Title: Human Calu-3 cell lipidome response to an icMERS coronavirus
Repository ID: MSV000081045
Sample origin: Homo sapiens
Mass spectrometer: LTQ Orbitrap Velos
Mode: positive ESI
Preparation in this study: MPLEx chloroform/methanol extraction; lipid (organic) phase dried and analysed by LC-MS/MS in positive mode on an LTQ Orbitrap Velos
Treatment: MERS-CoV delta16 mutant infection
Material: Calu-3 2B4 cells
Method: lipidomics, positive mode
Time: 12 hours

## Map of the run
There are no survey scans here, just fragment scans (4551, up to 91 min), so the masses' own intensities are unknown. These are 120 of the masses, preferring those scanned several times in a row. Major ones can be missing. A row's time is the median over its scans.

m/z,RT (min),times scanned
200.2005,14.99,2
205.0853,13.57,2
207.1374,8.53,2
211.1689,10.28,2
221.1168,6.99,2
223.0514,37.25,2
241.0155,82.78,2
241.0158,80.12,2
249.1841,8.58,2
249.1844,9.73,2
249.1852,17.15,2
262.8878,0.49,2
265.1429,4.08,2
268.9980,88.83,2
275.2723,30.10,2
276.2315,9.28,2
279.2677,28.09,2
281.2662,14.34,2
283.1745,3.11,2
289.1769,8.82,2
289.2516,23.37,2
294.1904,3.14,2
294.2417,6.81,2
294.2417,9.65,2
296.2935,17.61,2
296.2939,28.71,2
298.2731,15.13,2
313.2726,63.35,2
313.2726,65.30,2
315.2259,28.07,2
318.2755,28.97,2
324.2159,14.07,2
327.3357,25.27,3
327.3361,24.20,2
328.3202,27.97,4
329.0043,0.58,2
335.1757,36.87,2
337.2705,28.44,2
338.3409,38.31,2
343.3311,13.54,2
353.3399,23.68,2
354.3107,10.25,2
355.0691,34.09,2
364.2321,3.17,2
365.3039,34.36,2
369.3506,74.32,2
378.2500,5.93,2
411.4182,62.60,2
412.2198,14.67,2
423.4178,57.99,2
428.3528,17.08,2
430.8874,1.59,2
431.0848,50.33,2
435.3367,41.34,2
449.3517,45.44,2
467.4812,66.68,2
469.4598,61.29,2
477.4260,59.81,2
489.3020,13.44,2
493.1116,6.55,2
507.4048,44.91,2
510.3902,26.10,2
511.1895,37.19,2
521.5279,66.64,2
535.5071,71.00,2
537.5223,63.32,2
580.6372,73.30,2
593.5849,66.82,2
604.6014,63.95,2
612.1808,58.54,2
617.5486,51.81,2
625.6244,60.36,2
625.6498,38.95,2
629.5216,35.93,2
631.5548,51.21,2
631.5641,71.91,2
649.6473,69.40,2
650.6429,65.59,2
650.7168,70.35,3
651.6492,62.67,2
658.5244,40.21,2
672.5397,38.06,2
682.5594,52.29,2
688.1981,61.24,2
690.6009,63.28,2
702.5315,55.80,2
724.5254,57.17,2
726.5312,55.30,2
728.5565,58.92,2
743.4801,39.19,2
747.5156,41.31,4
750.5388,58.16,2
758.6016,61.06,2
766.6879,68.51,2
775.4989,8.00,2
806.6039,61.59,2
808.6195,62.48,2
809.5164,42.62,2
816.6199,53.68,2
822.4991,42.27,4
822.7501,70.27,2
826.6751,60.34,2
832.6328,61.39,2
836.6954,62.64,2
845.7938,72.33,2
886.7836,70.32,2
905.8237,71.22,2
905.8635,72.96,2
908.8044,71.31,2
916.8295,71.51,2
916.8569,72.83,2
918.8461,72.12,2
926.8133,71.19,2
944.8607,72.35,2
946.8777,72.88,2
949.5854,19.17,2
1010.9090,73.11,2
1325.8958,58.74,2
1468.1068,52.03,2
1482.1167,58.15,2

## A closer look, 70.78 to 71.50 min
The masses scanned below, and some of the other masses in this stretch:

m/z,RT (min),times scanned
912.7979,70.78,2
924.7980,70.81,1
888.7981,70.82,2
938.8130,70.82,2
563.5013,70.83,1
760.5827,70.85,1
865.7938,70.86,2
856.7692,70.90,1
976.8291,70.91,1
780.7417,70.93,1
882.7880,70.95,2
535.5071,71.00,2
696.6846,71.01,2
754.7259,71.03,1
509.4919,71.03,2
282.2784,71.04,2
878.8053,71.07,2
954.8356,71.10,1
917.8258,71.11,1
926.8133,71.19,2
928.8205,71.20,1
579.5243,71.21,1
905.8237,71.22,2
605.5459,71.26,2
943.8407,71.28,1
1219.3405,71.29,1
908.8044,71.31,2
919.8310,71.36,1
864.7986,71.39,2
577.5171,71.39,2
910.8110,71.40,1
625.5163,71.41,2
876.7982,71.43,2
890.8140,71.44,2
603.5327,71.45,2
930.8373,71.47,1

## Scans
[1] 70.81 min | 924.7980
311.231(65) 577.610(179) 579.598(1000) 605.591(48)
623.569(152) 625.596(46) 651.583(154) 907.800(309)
Ion formula probably C59H106NO6+. This scan alone may not settle the call.

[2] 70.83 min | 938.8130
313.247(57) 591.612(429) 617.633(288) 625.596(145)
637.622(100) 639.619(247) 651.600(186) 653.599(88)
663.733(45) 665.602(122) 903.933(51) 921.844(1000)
Ion formula probably C60H108NO6+. This scan alone may not settle the call.

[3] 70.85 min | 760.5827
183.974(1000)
Ion formula probably C42H83NO8P+. This scan alone may not settle the call. Much of the strong signal is not assigned to this ion.

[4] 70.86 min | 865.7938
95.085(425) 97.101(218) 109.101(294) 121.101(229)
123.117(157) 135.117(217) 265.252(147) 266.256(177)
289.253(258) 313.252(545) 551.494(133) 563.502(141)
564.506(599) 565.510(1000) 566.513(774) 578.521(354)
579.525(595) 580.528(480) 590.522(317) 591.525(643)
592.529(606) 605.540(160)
Ion formula probably C53H105N2O6+. Another ion of the same compound would help confirm this.
Peak assignments: m/z 95.085 C7H11+; m/z 97.101 C7H13+; m/z 109.101 C8H13+; m/z 121.101 C9H13+; m/z 123.117 C9H15+; m/z 135.117 C10H15+; m/z 265.252 C18H33O+; m/z 289.253 C20H33O+; m/z 313.252 C22H33O+; m/z 563.502 C36H67O4+; m/z 566.513 C35H68NO4+; m/z 580.528 C36H70NO4+; m/z 592.529 C37H70NO4+

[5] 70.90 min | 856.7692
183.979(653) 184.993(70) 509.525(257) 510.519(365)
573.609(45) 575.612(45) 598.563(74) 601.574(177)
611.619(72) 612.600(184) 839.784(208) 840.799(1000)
Ion formula probably C55H102NO5+. This scan alone may not settle the call. Much of the strong signal is not assigned to this ion.

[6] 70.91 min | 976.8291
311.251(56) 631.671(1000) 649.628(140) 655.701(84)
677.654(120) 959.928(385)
Composition C63H110NO6+; not identified further. This scan alone may not settle the call.

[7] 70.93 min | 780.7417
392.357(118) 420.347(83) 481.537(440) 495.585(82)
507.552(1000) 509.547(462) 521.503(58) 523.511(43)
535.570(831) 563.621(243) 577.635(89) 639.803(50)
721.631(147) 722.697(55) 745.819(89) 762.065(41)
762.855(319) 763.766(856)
Ion formula probably C49H98NO5+.

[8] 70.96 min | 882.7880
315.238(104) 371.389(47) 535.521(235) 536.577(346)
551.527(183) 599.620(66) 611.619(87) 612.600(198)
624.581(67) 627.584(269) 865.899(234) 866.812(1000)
Ion formula probably C57H104NO5+. This scan alone may not settle the call.

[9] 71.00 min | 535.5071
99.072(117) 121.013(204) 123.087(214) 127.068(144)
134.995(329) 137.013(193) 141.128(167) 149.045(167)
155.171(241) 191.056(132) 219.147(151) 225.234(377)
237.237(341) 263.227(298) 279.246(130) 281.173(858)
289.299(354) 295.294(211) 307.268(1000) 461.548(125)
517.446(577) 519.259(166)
Small ions: 149.045 C6H5N4O+, 141.128 C9H17O+. No formula scored well. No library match.

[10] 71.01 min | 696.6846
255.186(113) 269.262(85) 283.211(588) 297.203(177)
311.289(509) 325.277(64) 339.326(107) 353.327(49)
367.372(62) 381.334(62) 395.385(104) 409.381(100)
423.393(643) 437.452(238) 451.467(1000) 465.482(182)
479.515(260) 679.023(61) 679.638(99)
Ion formula probably C44H90NO4+. Much of the strong signal is not assigned to this ion.

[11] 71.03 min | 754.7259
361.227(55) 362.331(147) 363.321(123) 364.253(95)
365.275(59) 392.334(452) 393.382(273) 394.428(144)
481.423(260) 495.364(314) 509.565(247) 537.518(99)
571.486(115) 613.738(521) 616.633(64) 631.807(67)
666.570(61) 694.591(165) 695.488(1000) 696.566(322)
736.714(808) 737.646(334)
Ion formula probably C47H96NO5+.

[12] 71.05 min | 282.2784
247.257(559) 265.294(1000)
Ion formula probably C18H36NO+. Much of the strong signal is not assigned to this ion.

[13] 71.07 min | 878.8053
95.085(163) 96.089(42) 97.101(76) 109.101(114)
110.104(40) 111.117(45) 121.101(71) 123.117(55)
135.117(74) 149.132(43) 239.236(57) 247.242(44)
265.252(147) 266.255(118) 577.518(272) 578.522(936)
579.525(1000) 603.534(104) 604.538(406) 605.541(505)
Small ions: 135.117 C10H15+, 123.117 C9H15+, 121.101 C9H13+, 109.101 C8H13+, 97.101 C7H13+, 95.085 C7H11+. No formula scored well. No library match.

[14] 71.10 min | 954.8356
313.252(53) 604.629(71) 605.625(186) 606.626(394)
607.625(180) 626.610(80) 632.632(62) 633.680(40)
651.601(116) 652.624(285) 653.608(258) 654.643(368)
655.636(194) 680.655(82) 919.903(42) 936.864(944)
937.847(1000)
Ion formula probably C61H110NO6+. The selected precursor is its M+2 isotope peak.

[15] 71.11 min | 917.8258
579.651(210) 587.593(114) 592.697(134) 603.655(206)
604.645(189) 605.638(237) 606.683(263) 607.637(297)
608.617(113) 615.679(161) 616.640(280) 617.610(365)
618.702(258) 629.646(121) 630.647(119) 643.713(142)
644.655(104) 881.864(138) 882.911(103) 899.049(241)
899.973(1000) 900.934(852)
Ion formula probably C57H109N2O6+. This scan alone may not settle the call.

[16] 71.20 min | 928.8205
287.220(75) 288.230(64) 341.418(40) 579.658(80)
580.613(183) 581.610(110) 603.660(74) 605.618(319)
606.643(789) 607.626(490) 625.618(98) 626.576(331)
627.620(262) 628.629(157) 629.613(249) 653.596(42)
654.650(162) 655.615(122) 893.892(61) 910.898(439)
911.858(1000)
Composition C59H108NO6+; not identified further. The selected precursor is its M+2 isotope peak.

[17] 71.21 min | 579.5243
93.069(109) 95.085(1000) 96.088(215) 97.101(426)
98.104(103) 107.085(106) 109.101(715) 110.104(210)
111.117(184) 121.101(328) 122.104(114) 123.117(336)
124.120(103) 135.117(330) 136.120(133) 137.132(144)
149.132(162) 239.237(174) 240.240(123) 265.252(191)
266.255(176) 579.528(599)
Small ions: 149.132 C11H17+, 137.132 C10H17+, 135.117 C10H15+, 123.117 C9H15+, 121.101 C9H13+, 111.117 C8H15+, 109.101 C8H13+, 107.085 C8H11+, 97.101 C7H13+, 95.085 C7H11+, 93.069 C7H9+. Formula candidates: C39H67N2O+, score 0.08. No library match.

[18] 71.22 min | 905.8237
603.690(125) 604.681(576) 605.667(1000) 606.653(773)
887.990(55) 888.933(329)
Ion formula probably C56H109N2O6+. Another ion of the same compound would help confirm this.
Peak assignments: m/z 605.667 C41H85N2+; m/z 606.653 C41H84NO+

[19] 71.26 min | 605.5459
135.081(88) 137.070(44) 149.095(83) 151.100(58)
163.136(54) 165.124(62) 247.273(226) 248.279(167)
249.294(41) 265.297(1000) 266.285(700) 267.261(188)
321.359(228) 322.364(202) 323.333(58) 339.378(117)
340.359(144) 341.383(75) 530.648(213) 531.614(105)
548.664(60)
Composition C39H73O4+; not identified further. This scan alone may not settle the call.

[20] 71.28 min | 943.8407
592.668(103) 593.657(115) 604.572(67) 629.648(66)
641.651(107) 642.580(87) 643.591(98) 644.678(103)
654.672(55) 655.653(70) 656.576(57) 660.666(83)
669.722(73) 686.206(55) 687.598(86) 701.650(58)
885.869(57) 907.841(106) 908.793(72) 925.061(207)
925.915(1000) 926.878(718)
Composition C59H111N2O6+; not identified further. Another ion of the same compound would help confirm this. Much of the strong signal is not assigned to this ion.

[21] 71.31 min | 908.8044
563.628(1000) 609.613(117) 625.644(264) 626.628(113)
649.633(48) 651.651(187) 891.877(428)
Ion formula probably C59H106NO5+. Another ion of the same compound would help confirm this.

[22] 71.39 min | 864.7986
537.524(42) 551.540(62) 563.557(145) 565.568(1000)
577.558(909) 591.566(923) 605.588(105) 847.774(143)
Composition C54H106NO6+; not identified further. This scan alone may not settle the call.

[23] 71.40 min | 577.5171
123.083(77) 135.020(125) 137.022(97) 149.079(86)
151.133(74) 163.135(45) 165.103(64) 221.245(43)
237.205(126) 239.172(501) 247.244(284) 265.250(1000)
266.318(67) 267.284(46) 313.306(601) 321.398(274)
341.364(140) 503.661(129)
Ion formula probably C37H69O4+. This scan alone may not settle the call.

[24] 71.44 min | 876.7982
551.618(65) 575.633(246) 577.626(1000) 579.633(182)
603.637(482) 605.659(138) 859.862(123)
Ion formula probably C55H106NO6+.
Peak assignments: m/z 577.626 C40H81O+; m/z 605.659 C42H85O+

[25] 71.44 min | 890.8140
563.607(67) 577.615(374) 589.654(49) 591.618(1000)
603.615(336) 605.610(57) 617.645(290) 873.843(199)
Composition C56H108NO6+; not identified further. This scan alone may not settle the call.

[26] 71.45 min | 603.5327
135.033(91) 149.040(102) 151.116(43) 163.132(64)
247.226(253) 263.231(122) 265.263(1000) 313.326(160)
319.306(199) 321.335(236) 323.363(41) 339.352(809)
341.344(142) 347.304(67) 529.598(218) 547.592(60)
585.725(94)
Ion formula probably C39H71O4+.

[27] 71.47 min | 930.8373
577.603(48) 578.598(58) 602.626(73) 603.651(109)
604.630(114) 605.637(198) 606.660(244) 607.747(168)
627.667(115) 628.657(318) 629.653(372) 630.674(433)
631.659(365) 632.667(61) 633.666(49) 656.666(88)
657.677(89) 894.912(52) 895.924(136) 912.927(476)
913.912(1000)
Ion formula probably C59H110NO6+. The selected precursor is its M+2 isotope peak.

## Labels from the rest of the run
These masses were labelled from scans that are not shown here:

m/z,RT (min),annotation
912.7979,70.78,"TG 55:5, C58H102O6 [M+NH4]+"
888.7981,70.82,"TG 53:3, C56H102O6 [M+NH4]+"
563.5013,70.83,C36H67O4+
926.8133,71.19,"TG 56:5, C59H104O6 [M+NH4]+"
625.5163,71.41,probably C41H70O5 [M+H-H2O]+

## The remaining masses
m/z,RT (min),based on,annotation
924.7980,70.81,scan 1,tentatively C59H106NO6+
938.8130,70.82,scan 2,tentatively C60H108NO6+
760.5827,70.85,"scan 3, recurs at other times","tentatively C42H83NO8P+ (the spectrum may be mixed) (perhaps background, or a peak's tail)"
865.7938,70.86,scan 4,tentatively C53H105N2O6+
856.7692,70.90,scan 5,tentatively C55H102NO5+ (the spectrum may be mixed)
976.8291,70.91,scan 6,probably C63H110NO6+
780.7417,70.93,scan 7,tentatively C49H98NO5+
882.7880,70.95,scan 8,tentatively C57H104NO5+
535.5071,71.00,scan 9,not assigned
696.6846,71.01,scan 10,tentatively C44H90NO4+ (the spectrum may be mixed)
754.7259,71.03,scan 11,tentatively C47H96NO5+
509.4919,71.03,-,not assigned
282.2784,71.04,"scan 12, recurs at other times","tentatively C18H36NO+ (the spectrum may be mixed) (perhaps background, or a peak's tail)"
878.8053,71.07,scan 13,not assigned
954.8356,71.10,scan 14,perhaps an isotope peak of C61H110NO6+
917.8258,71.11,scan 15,tentatively C57H109N2O6+
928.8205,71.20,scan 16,perhaps an isotope peak of C59H108NO6+
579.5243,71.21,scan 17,not assigned
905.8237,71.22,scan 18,tentatively C56H109N2O6+
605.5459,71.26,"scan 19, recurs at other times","probably C39H73O4+ (perhaps background, or a peak's tail)"
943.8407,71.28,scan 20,probably C59H111N2O6+ (the spectrum may be mixed)
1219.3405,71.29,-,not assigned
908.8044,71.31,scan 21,tentatively C59H106NO5+
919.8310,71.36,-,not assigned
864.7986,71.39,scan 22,probably C54H106NO6+
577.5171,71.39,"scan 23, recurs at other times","tentatively C37H69O4+ (perhaps background, or a peak's tail)"
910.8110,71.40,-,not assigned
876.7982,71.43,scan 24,tentatively C55H106NO6+
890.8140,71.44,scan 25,probably C56H108NO6+
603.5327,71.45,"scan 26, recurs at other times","tentatively C39H71O4+ (perhaps background, or a peak's tail)"
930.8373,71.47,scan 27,perhaps an isotope peak of C59H110NO6+